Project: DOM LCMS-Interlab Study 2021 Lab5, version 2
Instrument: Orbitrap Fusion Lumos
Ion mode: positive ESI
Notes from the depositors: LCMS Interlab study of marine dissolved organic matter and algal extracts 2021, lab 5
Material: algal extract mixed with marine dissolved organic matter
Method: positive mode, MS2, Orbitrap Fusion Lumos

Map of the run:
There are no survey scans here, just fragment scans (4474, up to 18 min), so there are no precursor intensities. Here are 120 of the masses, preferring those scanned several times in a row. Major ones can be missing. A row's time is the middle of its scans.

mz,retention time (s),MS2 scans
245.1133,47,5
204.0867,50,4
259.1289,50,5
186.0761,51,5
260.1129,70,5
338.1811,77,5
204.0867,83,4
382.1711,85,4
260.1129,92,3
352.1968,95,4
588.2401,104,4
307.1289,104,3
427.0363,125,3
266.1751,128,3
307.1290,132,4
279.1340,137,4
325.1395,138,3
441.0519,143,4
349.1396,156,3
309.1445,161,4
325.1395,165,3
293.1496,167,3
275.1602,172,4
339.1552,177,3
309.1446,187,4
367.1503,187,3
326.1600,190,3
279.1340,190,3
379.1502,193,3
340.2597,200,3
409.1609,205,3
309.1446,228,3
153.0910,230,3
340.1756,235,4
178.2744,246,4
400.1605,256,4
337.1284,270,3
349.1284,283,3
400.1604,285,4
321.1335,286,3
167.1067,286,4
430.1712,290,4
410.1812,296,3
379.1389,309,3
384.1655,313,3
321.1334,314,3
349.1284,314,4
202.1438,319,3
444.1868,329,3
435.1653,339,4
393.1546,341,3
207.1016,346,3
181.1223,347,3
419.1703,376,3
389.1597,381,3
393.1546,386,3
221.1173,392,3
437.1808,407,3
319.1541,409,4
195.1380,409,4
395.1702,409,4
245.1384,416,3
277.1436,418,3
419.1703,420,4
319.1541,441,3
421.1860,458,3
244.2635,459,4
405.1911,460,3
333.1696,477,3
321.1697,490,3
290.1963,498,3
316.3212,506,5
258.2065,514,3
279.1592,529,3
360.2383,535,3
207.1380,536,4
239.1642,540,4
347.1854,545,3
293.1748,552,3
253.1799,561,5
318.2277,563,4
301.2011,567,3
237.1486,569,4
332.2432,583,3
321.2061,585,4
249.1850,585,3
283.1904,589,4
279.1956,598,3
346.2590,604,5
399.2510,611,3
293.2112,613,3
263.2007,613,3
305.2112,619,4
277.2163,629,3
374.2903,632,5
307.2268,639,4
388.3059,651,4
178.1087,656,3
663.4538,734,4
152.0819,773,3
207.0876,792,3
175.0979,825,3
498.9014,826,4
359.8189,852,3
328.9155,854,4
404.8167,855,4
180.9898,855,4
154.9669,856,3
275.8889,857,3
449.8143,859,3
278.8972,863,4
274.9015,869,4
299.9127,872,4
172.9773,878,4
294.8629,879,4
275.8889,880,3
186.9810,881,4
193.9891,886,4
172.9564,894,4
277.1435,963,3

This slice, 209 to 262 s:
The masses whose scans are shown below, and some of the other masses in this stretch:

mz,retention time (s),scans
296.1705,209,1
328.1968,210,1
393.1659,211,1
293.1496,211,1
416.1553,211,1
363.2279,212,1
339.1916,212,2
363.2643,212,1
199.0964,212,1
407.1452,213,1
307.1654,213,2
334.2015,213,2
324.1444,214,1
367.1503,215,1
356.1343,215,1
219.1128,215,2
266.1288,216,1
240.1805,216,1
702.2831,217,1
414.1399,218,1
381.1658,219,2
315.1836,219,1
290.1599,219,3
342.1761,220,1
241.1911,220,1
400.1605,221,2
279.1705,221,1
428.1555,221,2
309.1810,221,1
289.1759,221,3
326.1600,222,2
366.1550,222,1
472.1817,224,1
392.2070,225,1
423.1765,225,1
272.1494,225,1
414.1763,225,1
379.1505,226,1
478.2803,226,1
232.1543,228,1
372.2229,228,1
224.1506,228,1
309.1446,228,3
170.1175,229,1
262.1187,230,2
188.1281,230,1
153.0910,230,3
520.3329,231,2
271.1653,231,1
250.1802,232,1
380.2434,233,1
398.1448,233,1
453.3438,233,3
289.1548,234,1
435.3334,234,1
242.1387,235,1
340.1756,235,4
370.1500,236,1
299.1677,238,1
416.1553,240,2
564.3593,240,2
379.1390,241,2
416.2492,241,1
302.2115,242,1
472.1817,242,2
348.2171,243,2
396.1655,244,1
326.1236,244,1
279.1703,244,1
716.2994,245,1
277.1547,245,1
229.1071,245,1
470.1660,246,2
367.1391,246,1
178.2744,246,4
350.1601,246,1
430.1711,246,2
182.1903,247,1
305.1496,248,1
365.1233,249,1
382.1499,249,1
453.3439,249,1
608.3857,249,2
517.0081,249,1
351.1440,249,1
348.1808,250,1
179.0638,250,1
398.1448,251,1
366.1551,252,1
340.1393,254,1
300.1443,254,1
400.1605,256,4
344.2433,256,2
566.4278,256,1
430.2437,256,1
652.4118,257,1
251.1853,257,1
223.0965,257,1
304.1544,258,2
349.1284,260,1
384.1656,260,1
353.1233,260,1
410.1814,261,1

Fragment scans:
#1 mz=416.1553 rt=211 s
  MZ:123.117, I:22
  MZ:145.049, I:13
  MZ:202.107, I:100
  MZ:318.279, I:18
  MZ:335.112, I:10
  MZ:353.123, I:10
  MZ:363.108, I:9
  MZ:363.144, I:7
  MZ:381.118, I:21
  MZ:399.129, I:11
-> The ion is C18H26NO10+. Confidence 0.99.
Assigned peaks:
  m/z 123.117 C9H15+
  m/z 145.049 C6H9O4+
  m/z 202.107 C9H16NO4+
  m/z 335.112 C17H19O7+
  m/z 353.123 C17H21O8+ (loss of CH5NO2)
  m/z 363.108 C18H19O8+ (loss of 2 H2O + NH3)
  m/z 381.118 C18H21O9+ (loss of H2O + NH3)
  m/z 399.129 C18H23O10+ (loss of NH3)

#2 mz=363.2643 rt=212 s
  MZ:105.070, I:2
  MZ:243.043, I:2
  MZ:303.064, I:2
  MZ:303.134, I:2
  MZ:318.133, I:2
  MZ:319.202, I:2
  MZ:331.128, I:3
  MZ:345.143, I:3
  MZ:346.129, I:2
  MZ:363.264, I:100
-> Best ion formula, uncertain: C21H35N2O3+. This scan alone may not settle the call.

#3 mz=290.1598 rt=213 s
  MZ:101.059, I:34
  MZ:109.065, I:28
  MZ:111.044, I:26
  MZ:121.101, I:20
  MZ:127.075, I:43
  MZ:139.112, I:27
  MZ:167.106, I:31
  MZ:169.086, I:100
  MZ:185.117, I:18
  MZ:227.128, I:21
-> Ion C13H24NO6+, likely [M+NH4]+ of C13H20O6; structure open. Confidence 0.89.
Assigned peaks:
  m/z 101.059 C5H9O2+ (loss of C8H15NO4)
  m/z 109.065 C7H9O+ (loss of C6H15NO5)
  m/z 111.044 C6H7O2+ (loss of C7H17NO4)
  m/z 121.101 C9H13+ (loss of C4H11NO6)
  m/z 127.075 C7H11O2+ (loss of C6H13NO4)
  m/z 139.112 C9H15O+ (loss of C4H9NO5)
  m/z 167.106 C10H15O2+ (loss of C3H9NO4)
  m/z 169.086 C9H13O3+ (loss of C4H11NO3)
  m/z 185.117 C10H17O3+ (loss of C3H7NO3)
  m/z 227.128 C12H19O4+ (loss of CH5NO2)
Chance of each structure for C13H20O6 [M+NH4]+:
  6,8-dioxotridecanedioic acid, O=C(O)CCCCC(=O)CC(=O)CCCCC(=O)O (0.05)
  CCC1CC(=O)OC(C)CC(=O)OC(C)CC(=O)O1 (0.03)
  CC(C)(CC(=O)CC(=O)CC(C)(C)C(=O)O)C(=O)O (in silico) (0.03)
  something else (0.89)

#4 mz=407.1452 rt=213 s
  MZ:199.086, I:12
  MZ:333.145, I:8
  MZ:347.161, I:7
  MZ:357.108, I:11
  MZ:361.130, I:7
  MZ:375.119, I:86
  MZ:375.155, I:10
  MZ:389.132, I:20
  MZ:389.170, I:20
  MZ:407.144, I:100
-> Ion C19H23N2O8+, likely [M+H]+ of C19H22N2O8; structure open. This scan alone may not settle the call. Confidence 0.76.
Assigned peaks:
  m/z 199.086 C12H11N2O+
  m/z 333.145 C17H21N2O5+ (loss of C2H2O3)
  m/z 357.108 C18H17N2O6+
  m/z 375.119 C18H19N2O7+ (loss of CH4O)
  m/z 407.144 C19H23N2O8+ (precursor)

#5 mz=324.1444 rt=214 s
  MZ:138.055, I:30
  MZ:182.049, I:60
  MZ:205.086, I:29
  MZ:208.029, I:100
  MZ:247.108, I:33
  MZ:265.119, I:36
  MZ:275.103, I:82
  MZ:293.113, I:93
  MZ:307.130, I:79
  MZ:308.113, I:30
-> Best ion formula, uncertain: C16H22NO6+. Confidence 0.84.
Assigned peaks:
  m/z 205.086 C12H13O3+ (loss of C4H9NO3)
  m/z 308.113 C15H18NO6+ (loss of CH4)

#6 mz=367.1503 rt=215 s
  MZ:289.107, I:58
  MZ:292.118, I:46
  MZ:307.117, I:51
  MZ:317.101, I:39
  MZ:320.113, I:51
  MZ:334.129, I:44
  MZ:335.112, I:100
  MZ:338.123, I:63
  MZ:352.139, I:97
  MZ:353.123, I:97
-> Best ion formula, uncertain: C17H23N2O7+. Confidence 0.56.
Assigned peaks:
  m/z 289.107 C16H17O5+ (loss of CH6N2O2)
  m/z 292.118 C15H18NO5+ (loss of C2H5NO2)
  m/z 307.117 C16H19O6+ (loss of CH4N2O)
  m/z 320.113 C16H18NO6+ (loss of CH5NO)
  m/z 338.123 C16H20NO7+ (loss of CH3N)

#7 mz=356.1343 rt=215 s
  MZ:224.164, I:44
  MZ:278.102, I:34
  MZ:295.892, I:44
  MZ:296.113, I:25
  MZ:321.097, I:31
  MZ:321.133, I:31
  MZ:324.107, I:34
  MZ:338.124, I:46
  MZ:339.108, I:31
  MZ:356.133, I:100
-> Ion C16H22NO8+, likely [M+H]+ of C16H21NO8; structure open. Confidence 0.76.
Assigned peaks:
  m/z 224.164 C13H22NO2+ (loss of C3O6)
  m/z 278.102 C14H16NO5+ (loss of C2H6O3)
  m/z 296.113 C14H18NO6+ (loss of C2H4O2)
  m/z 321.097 C16H17O7+ (loss of H2O + NH3)
  m/z 324.107 C15H18NO7+ (loss of CH4O)
  m/z 338.124 C16H20NO7+ (loss of H2O)
  m/z 339.108 C16H19O8+ (loss of NH3)
  m/z 356.133 C16H22NO8+ (precursor)

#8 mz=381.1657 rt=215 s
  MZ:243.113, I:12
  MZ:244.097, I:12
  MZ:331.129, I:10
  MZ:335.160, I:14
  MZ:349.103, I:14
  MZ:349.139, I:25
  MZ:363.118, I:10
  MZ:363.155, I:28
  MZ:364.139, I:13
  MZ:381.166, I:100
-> Ion C18H25N2O7+, likely [M+H]+ of C18H24N2O7; structure open. Confidence 0.86.
Assigned peaks:
  m/z 243.113 C14H15N2O2+ (loss of C4H10O5)
  m/z 244.097 C14H14NO3+ (loss of C4H11NO4)
  m/z 331.129 C17H19N2O5+
  m/z 335.160 C17H23N2O5+ (loss of CH2O2)
  m/z 349.139 C17H21N2O6+ (loss of CH4O)
  m/z 363.155 C18H23N2O6+ (loss of H2O)
  m/z 364.139 C18H22NO7+ (loss of NH3)
  m/z 381.166 C18H25N2O7+ (precursor)

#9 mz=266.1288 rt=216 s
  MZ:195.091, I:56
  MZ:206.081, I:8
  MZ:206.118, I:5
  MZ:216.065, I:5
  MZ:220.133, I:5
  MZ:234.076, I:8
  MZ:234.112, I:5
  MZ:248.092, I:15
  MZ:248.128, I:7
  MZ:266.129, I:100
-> Formula candidates: C16H16N3O+, score 0.27.

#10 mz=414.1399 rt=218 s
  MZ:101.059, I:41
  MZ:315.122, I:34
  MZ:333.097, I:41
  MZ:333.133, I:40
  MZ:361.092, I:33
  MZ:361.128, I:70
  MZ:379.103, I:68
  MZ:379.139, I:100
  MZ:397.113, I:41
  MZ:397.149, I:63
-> Best ion formula, uncertain: C18H24NO10+. Confidence 0.67.
Assigned peaks:
  m/z 101.059 C5H9O2+
  m/z 333.097 C17H17O7+
  m/z 361.092 C18H17O8+ (loss of 2 H2O + NH3)
  m/z 379.103 C18H19O9+ (loss of H2O + NH3)
  m/z 397.113 C18H21O10+ (loss of NH3)

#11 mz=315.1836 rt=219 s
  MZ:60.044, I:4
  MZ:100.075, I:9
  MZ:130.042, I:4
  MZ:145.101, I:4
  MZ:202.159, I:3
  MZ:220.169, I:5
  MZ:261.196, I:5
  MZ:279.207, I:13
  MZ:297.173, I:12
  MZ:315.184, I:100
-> Neutral losses: H2O to 297.173, HCl to 279.207. Fragments with one fitting formula: 145.101 C11H13+, 100.075 C5H10NO+, 60.044 C2H6NO+. Formula candidates: C16H28ClN2O2+, score 0.18.

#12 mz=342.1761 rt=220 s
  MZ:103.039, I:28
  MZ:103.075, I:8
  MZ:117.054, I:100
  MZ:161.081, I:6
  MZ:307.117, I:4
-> Tentatively COC(=O)COCCOCCOCCOCCOCC(=O)O (C13H24O9, [M+NH4]+). Confidence 0.57. Likely class: Carboxylic acids and derivatives.
Assigned peaks:
  m/z 103.039 C4H7O3+
  m/z 103.075 C5H11O2+
  m/z 117.054 C5H9O3+
  m/z 161.081 C7H13O4+ (loss of C6H15NO5)
Chance of each structure for C13H24O9 [M+NH4]+:
  COC(=O)COCCOCCOCCOCCOCC(=O)O (0.57)
  something else (0.43)

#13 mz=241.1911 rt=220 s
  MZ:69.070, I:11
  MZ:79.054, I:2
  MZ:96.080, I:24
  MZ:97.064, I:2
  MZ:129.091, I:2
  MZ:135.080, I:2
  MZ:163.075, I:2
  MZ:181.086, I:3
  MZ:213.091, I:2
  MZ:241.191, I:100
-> Best ion formula, uncertain: C13H25N2O2+. Confidence 0.75.
Assigned peaks:
  m/z 69.070 C5H9+ (loss of C8H16N2O2)
  m/z 79.054 C6H7+ (loss of C7H18N2O2)
  m/z 96.080 C6H10N+ (loss of C7H15NO2)
  m/z 97.064 C6H9O+ (loss of C7H16N2O)
  m/z 129.091 C7H13O2+ (loss of C6H12N2)
  m/z 241.191 C13H25N2O2+ (precursor)

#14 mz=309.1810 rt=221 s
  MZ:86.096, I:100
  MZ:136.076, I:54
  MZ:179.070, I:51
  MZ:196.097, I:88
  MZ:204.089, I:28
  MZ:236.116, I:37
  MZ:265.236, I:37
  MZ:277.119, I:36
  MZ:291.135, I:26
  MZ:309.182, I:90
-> Fragments with one fitting formula: 136.076 C8H10NO+, 86.096 C5H12N+. Possible markers: 136.076 (tyrosine immonium), 86.096 (leucine or isoleucine immonium). Formula candidates: C16H25N2O4+, score 0.43.

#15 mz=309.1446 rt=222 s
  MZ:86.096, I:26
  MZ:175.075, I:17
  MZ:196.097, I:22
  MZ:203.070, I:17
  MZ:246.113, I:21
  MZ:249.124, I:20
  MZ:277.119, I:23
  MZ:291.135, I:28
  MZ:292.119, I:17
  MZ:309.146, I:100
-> Ion C15H21N2O5+, likely [M+H]+ of C15H20N2O5; structure open. Confidence 0.85. Likely class: Carboxylic acids and derivatives.
Assigned peaks:
  m/z 86.096 C5H12N+
  m/z 175.075 C11H11O2+ (loss of C4H10N2O3)
  m/z 196.097 C10H14NO3+ (loss of C5H7NO2)
  m/z 203.070 C12H11O3+ (loss of C3H10N2O2)
  m/z 246.113 C14H16NO3+ (loss of CH5NO2)
  m/z 309.146 C15H21N2O5+ (precursor)

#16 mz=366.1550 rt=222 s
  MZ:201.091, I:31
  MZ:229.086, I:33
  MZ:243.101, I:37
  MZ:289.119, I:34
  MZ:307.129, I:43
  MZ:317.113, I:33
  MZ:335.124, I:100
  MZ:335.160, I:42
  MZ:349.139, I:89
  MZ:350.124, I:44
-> The ion is C18H24NO7+. Confidence 0.99.
Assigned peaks:
  m/z 201.091 C13H13O2+ (loss of C5H11NO5)
  m/z 229.086 C14H13O3+ (loss of C4H11NO4)
  m/z 243.101 C15H15O3+ (loss of C3H9NO4)
  m/z 350.124 C17H20NO7+ (loss of CH4)

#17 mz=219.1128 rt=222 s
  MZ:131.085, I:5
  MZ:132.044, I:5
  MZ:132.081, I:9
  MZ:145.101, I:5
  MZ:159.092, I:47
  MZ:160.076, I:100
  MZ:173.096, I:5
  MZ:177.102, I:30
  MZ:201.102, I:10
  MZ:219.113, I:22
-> Tentatively N-Acetylserotonin, CC(=O)NCCc1c[nH]c2ccc(O)cc12 or a related isomer (C12H14N2O2, [M+H]+). Confidence 0.53. Likely class: Indoles and derivatives.
Assigned peaks:
  m/z 131.085 C10H11+ (loss of C2H4N2O2)
  m/z 132.044 C8H6NO+ (loss of C4H9NO)
  m/z 132.081 C9H10N+ (loss of C3H5NO2)
  m/z 145.101 C11H13+ (loss of CH2N2O2)
  m/z 159.092 C10H11N2+ (loss of C2H4O2)
  m/z 160.076 C10H10NO+ (loss of C2H5NO)
  m/z 177.102 C10H13N2O+ (loss of C2H2O)
  m/z 201.102 C12H13N2O+ (loss of H2O)
  m/z 219.113 C12H15N2O2+ (precursor)
Chance of each structure for C12H14N2O2 [M+H]+:
  N-Acetylserotonin, CC(=O)NCCc1c[nH]c2ccc(O)cc12 (0.05)
  N-[2-(2-oxo-1,3-dihydroindol-3-yl)ethyl]acetamide, CC(=O)NCCC1C(=O)Nc2ccccc21 (0.05)
  1-acetyl-1,2,3,3a,8,8ahexahydropyrrolo[2,3-b]indol-3a-ol, CC(=O)N1CCC2(O)c3ccccc3NC12 (0.04)
  something else (0.86)

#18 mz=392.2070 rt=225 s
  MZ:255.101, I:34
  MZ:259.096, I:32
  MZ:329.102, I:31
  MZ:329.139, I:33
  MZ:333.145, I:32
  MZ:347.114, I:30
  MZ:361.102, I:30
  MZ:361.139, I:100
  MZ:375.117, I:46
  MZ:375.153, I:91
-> Ion C21H30NO6+, likely [M+NH4]+ of C21H26O6; structure open. Much of the strong signal is not assigned to this ion.

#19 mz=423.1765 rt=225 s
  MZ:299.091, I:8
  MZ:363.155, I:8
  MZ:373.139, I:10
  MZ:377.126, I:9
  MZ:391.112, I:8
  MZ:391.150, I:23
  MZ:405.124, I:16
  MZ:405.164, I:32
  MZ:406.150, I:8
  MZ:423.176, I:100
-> Best ion formula, uncertain: C20H27N2O8+. Confidence 0.82.
Assigned peaks:
  m/z 299.091 C17H15O5+
  m/z 363.155 C18H23N2O6+ (loss of C2H4O2)
  m/z 373.139 C19H21N2O6+
  m/z 391.150 C19H23N2O7+ (loss of CH4O)
  m/z 405.164 C20H25N2O7+ (loss of H2O)
  m/z 423.176 C20H27N2O8+ (precursor)

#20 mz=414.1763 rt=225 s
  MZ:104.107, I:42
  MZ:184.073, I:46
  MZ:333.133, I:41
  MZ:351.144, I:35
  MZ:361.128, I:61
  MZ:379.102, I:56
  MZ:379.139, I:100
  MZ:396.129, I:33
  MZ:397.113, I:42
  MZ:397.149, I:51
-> Neutral losses: NH3 to 397.149, H2O + NH3 to 379.139. Fragments with one fitting formula: 104.107 C5H14NO+. Possible markers: 104.107 (choline).

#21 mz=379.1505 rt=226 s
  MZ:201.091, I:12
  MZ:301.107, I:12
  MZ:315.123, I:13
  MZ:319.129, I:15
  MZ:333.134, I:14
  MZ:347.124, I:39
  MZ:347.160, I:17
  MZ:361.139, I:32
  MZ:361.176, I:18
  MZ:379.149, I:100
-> Best ion formula, uncertain: C18H23N2O7+. This scan alone may not settle the call. Confidence 0.70.
Assigned peaks:
  m/z 201.091 C13H13O2+ (loss of C5H10N2O5)
  m/z 301.107 C17H17O5+ (loss of CH6N2O2)
  m/z 319.129 C16H19N2O5+ (loss of C2H4O2)
  m/z 347.124 C17H19N2O6+ (loss of CH4O)
  m/z 361.139 C18H21N2O6+ (loss of H2O)
  m/z 379.149 C18H23N2O7+ (precursor)

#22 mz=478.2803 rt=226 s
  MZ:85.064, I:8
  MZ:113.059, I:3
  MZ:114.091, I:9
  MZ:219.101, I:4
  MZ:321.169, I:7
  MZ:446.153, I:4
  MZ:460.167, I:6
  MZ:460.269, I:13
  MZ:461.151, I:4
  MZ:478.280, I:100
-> Neutral losses: H2O to 460.269. Formula candidates: C26H40NO7+, score 0.88. If right, neutral C26H39NO7, [M+H]+. If C26H40NO7+: fragments: 460.269 C26H38NO6+, 321.169 C18H25O5+, 219.101 C13H15O3+, 114.091 C6H12NO+, 113.059 C6H9O2+, 85.064 C5H9O+.

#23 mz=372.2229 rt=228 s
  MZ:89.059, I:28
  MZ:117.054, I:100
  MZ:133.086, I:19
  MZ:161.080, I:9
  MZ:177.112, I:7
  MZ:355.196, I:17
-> [M+NH4]+ of C15H30O9, probably COC(=O)COCCOCCOCCOCCOCCOCCO. Confidence 0.73. Likely class: Carboxylic acids and derivatives.
Assigned peaks:
  m/z 89.059 C4H9O2+
  m/z 117.054 C5H9O3+
  m/z 133.086 C6H13O3+
  m/z 161.080 C7H13O4+
  m/z 177.112 C8H17O4+ (loss of C7H17NO5)
  m/z 355.196 C15H31O9+ (loss of NH3)
Chance of each structure for C15H30O9 [M+NH4]+:
  COC(=O)COCCOCCOCCOCCOCCOCCO (0.73)
  O=C(O)CCOCCOCCOCCOCCOCCOCCO (0.05)
  something else (0.22)

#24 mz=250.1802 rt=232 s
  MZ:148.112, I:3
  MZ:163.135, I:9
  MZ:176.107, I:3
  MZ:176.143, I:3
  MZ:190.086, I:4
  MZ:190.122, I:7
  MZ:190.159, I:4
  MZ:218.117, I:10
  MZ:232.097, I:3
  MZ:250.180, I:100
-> Best ion formula, uncertain: C15H24NO2+. Confidence 0.84.
Assigned peaks:
  m/z 148.112 C10H14N+ (loss of C5H10O2)
  m/z 163.135 C11H17N+•
  m/z 176.107 C11H14NO+ (loss of C4H10O)
  m/z 176.143 C12H18N+ (loss of C3H6O2)
  m/z 190.122 C12H16NO+ (loss of C3H8O)
  m/z 190.159 C13H20N+ (loss of C2H4O2)
  m/z 250.180 C15H24NO2+ (precursor)

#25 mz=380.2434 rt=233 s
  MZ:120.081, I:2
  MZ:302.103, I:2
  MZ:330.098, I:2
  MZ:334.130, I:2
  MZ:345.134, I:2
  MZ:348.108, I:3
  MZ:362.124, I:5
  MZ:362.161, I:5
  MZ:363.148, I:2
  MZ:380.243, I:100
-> Fragments with one fitting formula: 120.081 C8H10N+. Possible markers: 120.081 (phenylalanine immonium).

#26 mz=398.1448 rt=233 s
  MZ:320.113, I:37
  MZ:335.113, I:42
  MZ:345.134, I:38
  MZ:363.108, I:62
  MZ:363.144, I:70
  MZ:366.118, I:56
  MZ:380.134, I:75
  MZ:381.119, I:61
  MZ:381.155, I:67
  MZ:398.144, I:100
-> Best ion formula, uncertain: C18H24NO9+. Confidence 0.89.
Assigned peaks:
  m/z 320.113 C16H18NO6+ (loss of C2H6O3)
  m/z 335.113 C17H19O7+ (loss of CH5NO2)
  m/z 363.108 C18H19O8+ (loss of H2O + NH3)
  m/z 366.118 C17H20NO8+ (loss of CH4O)
  m/z 380.134 C18H22NO8+ (loss of H2O)
  m/z 381.119 C18H21O9+ (loss of NH3)
  m/z 398.144 C18H24NO9+ (precursor)

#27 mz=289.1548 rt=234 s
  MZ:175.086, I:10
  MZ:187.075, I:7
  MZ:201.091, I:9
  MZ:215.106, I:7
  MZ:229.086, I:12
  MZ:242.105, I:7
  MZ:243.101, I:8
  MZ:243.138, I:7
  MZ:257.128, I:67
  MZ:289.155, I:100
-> Ion C16H21N2O3+, likely [M+H]+ of C16H20N2O3; structure open. Confidence 0.78.
Assigned peaks:
  m/z 175.086 C10H11N2O+ (loss of C6H10O2)
  m/z 187.075 C12H11O2+ (loss of C4H10N2O)
  m/z 201.091 C13H13O2+ (loss of C3H8N2O)
  m/z 215.106 C14H15O2+ (loss of C2H6N2O)
  m/z 229.086 C14H13O3+ (loss of C2H8N2)
  m/z 242.105 C14H14N2O2+•
  m/z 243.101 C15H15O3+ (loss of CH6N2)
  m/z 257.128 C15H17N2O2+ (loss of CH4O)
  m/z 289.155 C16H21N2O3+ (precursor)
Chance of each structure for C16H20N2O3 [M+H]+:
  COC(=O)c1ccc(C)cc1C1=NC(C)(C(C)C)C(=O)N1 (0.06)
  Imazamethabenz methyl (meta), COC(=O)c1cc(C)ccc1C1=NC(C)(C(C)C)C(=O)N1 (0.04)
  something else (0.90)

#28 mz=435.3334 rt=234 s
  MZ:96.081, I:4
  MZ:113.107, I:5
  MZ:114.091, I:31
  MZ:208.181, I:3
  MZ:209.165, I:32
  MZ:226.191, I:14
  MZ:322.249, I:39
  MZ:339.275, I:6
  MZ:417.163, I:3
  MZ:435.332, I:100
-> Best ion formula, uncertain: C24H43N4O3+. Confidence 0.57.
Assigned peaks:
  m/z 96.081 C6H10N+
  m/z 113.107 C6H13N2+
  m/z 114.091 C6H12NO+
  m/z 208.181 C12H22N3+
  m/z 209.165 C12H21N2O+
  m/z 226.191 C12H24N3O+
  m/z 322.249 C18H32N3O2+ (loss of C6H11NO)
  m/z 339.275 C18H35N4O2+ (loss of C6H8O)
  m/z 435.332 C24H43N4O3+ (precursor)

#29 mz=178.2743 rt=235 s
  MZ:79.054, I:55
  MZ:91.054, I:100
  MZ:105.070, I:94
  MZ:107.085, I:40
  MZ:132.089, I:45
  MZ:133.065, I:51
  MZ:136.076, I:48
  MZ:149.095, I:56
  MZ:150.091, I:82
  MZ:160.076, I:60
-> Unknown.

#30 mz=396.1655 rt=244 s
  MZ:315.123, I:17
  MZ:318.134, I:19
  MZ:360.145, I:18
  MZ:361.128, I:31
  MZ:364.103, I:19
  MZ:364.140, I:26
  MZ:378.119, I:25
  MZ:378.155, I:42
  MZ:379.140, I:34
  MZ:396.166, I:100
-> The ion is C19H26NO8+. Confidence 0.97.
Assigned peaks:
  m/z 315.123 C18H19O5+
  m/z 318.134 C17H20NO5+ (loss of C2H6O3)
  m/z 360.145 C19H22NO6+ (loss of 2 H2O)
  m/z 361.128 C19H21O7+ (loss of H2O + NH3)
  m/z 364.140 C18H22NO7+ (loss of CH4O)
  m/z 396.166 C19H26NO8+ (precursor)

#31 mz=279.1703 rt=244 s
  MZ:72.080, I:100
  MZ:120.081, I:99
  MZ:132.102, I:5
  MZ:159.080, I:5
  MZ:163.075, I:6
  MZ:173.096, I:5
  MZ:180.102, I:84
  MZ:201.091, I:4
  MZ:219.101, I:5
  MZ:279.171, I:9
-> Tentatively COC(=O)C(Cc1ccccc1)NC(=O)C(N)C(C)C or a related isomer (C15H22N2O3, [M+H]+). Confidence 0.56. Likely class: Carboxylic acids and derivatives.
Assigned peaks:
  m/z 72.080 C4H10N+
  m/z 120.081 C8H10N+ (loss of C7H13NO3)
  m/z 132.102 C6H14NO2+ (loss of C9H9NO)
  m/z 159.080 C11H11O+ (loss of C4H12N2O2)
  m/z 163.075 C10H11O2+ (loss of C5H12N2O)
  m/z 173.096 C12H13O+ (loss of C3H10N2O2)
  m/z 180.102 C10H14NO2+ (loss of C5H9NO)
  m/z 201.091 C13H13O2+
  m/z 219.101 C13H15O3+ (loss of C2H8N2)
  m/z 279.171 C15H23N2O3+ (precursor)

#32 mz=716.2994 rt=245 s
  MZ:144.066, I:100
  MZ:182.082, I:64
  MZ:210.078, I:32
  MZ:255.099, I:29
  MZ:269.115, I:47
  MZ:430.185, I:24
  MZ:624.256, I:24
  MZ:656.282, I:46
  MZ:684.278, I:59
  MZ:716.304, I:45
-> Best ion formula, uncertain: C30H46N5O15+.

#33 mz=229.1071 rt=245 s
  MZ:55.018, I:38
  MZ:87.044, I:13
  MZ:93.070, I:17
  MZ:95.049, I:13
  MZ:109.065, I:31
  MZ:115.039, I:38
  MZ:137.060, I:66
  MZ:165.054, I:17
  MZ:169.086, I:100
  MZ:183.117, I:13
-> Ion C11H17O5+, likely [M+H]+ of C11H16O5; structure open. Confidence 0.88.
Assigned peaks:
  m/z 55.018 C3H3O+ (loss of C8H14O4)
  m/z 87.044 C4H7O2+ (loss of C7H10O3)
  m/z 93.070 C7H9+ (loss of C4H8O5)
  m/z 95.049 C6H7O+ (loss of C5H10O4)
  m/z 109.065 C7H9O+ (loss of C4H8O4)
  m/z 115.039 C5H7O3+ (loss of C6H10O2)
  m/z 137.060 C8H9O2+ (loss of C3H8O3)
  m/z 165.054 C9H9O3+
  m/z 169.086 C9H13O3+ (loss of C2H4O2)

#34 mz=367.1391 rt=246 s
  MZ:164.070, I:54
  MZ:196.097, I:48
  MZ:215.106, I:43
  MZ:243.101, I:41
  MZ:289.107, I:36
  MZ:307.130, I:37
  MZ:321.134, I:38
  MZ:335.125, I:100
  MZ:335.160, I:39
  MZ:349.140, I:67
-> Best ion formula, uncertain: C18H23O8+. Confidence 0.56.
Assigned peaks:
  m/z 215.106 C14H15O2+ (loss of C4H8O6)
  m/z 243.101 C15H15O3+ (loss of C3H8O5)
  m/z 289.107 C16H17O5+ (loss of C2H6O3)
  m/z 321.134 C17H21O6+ (loss of CH2O2)

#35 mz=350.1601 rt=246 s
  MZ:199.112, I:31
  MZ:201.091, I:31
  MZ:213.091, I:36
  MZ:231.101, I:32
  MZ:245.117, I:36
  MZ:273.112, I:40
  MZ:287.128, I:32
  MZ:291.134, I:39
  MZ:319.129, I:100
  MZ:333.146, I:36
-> The ion is C18H24NO6+. Confidence 0.99.
Assigned peaks:
  m/z 199.112 C14H15O+ (loss of C4H9NO5)
  m/z 201.091 C13H13O2+ (loss of C5H11NO4)
  m/z 213.091 C14H13O2+ (loss of C4H11NO4)
  m/z 231.101 C14H15O3+ (loss of C4H9NO3)
  m/z 245.117 C15H17O3+ (loss of C3H7NO3)
  m/z 273.112 C16H17O4+ (loss of C2H7NO2)
  m/z 287.128 C17H19O4+ (loss of CH5NO2)

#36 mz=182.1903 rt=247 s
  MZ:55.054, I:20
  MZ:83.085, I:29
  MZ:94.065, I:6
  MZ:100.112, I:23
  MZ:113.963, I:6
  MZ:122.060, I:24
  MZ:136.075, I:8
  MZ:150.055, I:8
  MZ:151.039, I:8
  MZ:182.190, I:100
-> The ion is C12H24N+.

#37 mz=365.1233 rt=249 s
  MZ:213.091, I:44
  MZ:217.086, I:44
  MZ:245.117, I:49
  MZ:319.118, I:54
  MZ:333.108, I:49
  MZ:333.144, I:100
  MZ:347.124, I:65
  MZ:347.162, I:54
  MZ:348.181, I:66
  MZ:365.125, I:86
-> Best ion formula, uncertain: C18H21O8+. May be an in-source fragment. Confidence 0.87.
Assigned peaks:
  m/z 213.091 C14H13O2+ (loss of C4H8O6)
  m/z 217.086 C13H13O3+ (loss of C5H8O5)
  m/z 245.117 C15H17O3+ (loss of C3H4O5)
  m/z 319.118 C17H19O6+ (loss of CH2O2)
  m/z 365.125 C18H21O8+ (precursor)

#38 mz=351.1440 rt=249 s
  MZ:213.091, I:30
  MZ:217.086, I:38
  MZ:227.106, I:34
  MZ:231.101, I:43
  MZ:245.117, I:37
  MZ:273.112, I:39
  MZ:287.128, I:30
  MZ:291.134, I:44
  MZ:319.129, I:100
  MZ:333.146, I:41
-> Ion C18H23O7+, likely [M+H]+ of C18H22O7; structure open. Confidence 0.88.
Assigned peaks:
  m/z 213.091 C14H13O2+ (loss of C4H10O5)
  m/z 217.086 C13H13O3+ (loss of C5H10O4)
  m/z 227.106 C15H15O2+ (loss of C3H8O5)
  m/z 231.101 C14H15O3+ (loss of C4H8O4)
  m/z 245.117 C15H17O3+ (loss of C3H6O4)
  m/z 273.112 C16H17O4+ (loss of C2H6O3)
  m/z 287.128 C17H19O4+ (loss of CH2O2 + H2O)

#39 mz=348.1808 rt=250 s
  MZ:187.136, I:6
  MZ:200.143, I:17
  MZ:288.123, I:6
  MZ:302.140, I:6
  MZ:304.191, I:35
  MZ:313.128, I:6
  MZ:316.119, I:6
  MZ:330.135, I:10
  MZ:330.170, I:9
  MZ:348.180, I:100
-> Ion C19H26NO5+, likely [M+H]+ of C19H25NO5; structure open. Confidence 0.73.
Assigned peaks:
  m/z 187.136 C13H17N+•
  m/z 200.143 C14H18N+ (loss of C5H8O5)
  m/z 288.123 C16H18NO4+ (loss of C3H8O)
  m/z 304.191 C18H26NO3+ (loss of CO2)
  m/z 330.170 C19H24NO4+ (loss of H2O)
  m/z 348.180 C19H26NO5+ (precursor)

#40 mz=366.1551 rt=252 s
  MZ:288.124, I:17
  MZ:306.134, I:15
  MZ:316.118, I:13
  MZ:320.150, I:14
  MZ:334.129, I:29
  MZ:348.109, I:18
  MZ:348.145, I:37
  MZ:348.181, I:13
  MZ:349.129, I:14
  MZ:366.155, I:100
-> Ion C18H24NO7+, likely [M+H]+ of C18H23NO7; structure open. Confidence 0.83.
Assigned peaks:
  m/z 288.124 C16H18NO4+ (loss of C2H6O3)
  m/z 306.134 C16H20NO5+ (loss of C2H4O2)
  m/z 316.118 C17H18NO5+
  m/z 334.129 C17H20NO6+ (loss of CH4O)
  m/z 348.145 C18H22NO6+ (loss of H2O)
  m/z 366.155 C18H24NO7+ (precursor)

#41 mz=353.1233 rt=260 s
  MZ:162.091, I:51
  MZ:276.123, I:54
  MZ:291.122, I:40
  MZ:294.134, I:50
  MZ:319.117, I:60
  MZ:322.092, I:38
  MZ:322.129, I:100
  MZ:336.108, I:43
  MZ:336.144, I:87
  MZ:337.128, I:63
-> The ion is C17H21O8+. This scan alone may not settle the call. Much of the strong signal is not assigned to this ion.

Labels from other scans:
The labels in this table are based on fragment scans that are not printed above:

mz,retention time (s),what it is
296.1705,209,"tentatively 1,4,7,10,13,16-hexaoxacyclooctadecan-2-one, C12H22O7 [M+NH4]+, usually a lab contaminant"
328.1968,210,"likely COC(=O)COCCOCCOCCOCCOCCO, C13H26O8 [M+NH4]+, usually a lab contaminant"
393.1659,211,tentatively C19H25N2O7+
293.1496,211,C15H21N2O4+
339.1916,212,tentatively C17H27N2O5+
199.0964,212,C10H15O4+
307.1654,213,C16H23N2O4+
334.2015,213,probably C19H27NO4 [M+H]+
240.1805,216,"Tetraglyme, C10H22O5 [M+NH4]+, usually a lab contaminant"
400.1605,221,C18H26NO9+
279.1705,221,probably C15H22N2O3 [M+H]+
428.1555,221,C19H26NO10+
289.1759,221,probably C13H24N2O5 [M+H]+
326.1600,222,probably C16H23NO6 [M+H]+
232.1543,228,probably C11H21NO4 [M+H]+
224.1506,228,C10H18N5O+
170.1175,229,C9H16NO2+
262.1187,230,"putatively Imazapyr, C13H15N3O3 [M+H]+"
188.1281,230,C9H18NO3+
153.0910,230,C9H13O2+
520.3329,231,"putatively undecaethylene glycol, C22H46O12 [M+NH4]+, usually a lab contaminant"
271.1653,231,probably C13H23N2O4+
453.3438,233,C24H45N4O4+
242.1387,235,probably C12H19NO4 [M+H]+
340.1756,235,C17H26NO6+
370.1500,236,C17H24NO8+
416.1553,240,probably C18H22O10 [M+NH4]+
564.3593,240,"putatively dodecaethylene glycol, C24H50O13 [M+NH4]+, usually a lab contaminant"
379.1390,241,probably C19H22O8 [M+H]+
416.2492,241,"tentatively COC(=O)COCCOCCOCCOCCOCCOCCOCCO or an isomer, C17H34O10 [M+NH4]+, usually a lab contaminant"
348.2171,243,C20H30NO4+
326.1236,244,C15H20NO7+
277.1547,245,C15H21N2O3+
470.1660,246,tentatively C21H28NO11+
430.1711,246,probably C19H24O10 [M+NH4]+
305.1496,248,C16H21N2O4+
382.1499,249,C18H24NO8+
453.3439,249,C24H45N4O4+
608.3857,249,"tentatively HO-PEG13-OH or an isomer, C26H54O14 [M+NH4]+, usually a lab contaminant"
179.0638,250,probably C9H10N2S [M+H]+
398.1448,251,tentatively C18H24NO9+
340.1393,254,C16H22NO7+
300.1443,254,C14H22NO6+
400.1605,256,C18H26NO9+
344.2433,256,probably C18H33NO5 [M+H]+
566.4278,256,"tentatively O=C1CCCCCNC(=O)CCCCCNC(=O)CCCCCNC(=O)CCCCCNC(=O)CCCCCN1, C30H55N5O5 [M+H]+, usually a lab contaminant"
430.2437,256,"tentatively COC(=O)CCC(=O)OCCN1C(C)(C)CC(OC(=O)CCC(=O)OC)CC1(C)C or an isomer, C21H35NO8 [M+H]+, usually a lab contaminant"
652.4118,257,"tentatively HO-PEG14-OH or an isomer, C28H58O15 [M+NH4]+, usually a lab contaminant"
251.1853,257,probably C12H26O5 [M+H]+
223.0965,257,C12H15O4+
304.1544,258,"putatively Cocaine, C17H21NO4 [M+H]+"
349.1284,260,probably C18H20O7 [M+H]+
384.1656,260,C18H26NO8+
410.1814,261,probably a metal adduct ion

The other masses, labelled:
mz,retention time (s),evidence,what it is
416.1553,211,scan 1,C18H26NO10+
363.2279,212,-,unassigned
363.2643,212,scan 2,tentatively C21H35N2O3+
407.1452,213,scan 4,probably C19H22N2O8 [M+H]+
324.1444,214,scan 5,tentatively C16H22NO6+
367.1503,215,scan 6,tentatively C17H23N2O7+
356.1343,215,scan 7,probably C16H21NO8 [M+H]+
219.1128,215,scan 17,"tentatively N-Acetylserotonin or an isomer, C12H14N2O2 [M+H]+"
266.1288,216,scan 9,unassigned
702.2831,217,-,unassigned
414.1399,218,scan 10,tentatively C18H24NO10+
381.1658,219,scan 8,probably C18H24N2O7 [M+H]+
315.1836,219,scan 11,unassigned
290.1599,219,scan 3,probably C13H20O6 [M+NH4]+
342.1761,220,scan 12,"tentatively COC(=O)COCCOCCOCCOCCOCC(=O)O, C13H24O9 [M+NH4]+, usually a lab contaminant"
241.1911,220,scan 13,tentatively C13H25N2O2+
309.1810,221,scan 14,unassigned
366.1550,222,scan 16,C18H24NO7+
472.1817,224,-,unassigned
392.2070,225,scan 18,probably C21H26O6 [M+NH4]+ (the spectrum may be mixed)
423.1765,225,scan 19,tentatively C20H27N2O8+
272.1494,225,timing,probably [M+H-NH3]+ of the molecule that gives 289.1759 (C13H24N2O5)
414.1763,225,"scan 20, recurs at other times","unassigned (perhaps background, or a peak's tail)"
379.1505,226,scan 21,tentatively C18H23N2O7+
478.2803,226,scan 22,unassigned
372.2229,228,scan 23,"likely COC(=O)COCCOCCOCCOCCOCCOCCO, C15H30O9 [M+NH4]+, usually a lab contaminant"
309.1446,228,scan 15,probably C15H20N2O5 [M+H]+
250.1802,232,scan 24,tentatively C15H24NO2+
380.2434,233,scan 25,unassigned
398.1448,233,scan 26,tentatively C18H24NO9+
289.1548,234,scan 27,probably C16H20N2O3 [M+H]+
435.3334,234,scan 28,tentatively C24H43N4O3+
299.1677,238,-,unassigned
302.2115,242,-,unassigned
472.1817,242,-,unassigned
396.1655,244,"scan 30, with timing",probably [M+NH4]+ of the molecule that gives 379.1390 (C19H22O8)
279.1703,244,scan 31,"tentatively COC(=O)C(Cc1ccccc1)NC(=O)C(N)C(C)C or an isomer, C15H22N2O3 [M+H]+"
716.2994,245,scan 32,tentatively C30H46N5O15+
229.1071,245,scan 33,probably C11H16O5 [M+H]+
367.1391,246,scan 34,tentatively C18H23O8+
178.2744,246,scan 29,unassigned
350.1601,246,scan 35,C18H24NO6+
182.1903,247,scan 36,probably C12H24N+
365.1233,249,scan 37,tentatively C18H21O8+
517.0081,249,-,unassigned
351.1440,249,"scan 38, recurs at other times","probably C18H22O7 [M+H]+ (perhaps background, or a peak's tail)"
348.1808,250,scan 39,probably C19H25NO5 [M+H]+
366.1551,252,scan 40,probably C18H23NO7 [M+H]+
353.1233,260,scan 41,probably C17H21O8+ (the spectrum may be mixed)

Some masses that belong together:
- At 221 s, 2 masses probably come from one molecule, C13H24N2O5: 289.1759 [M+H]+ and 272.1494 [M+H-NH3]+.
- At 241 s, 2 masses probably come from one molecule, C19H22O8: 379.1390 [M+H]+ and 396.1655 [M+NH4]+.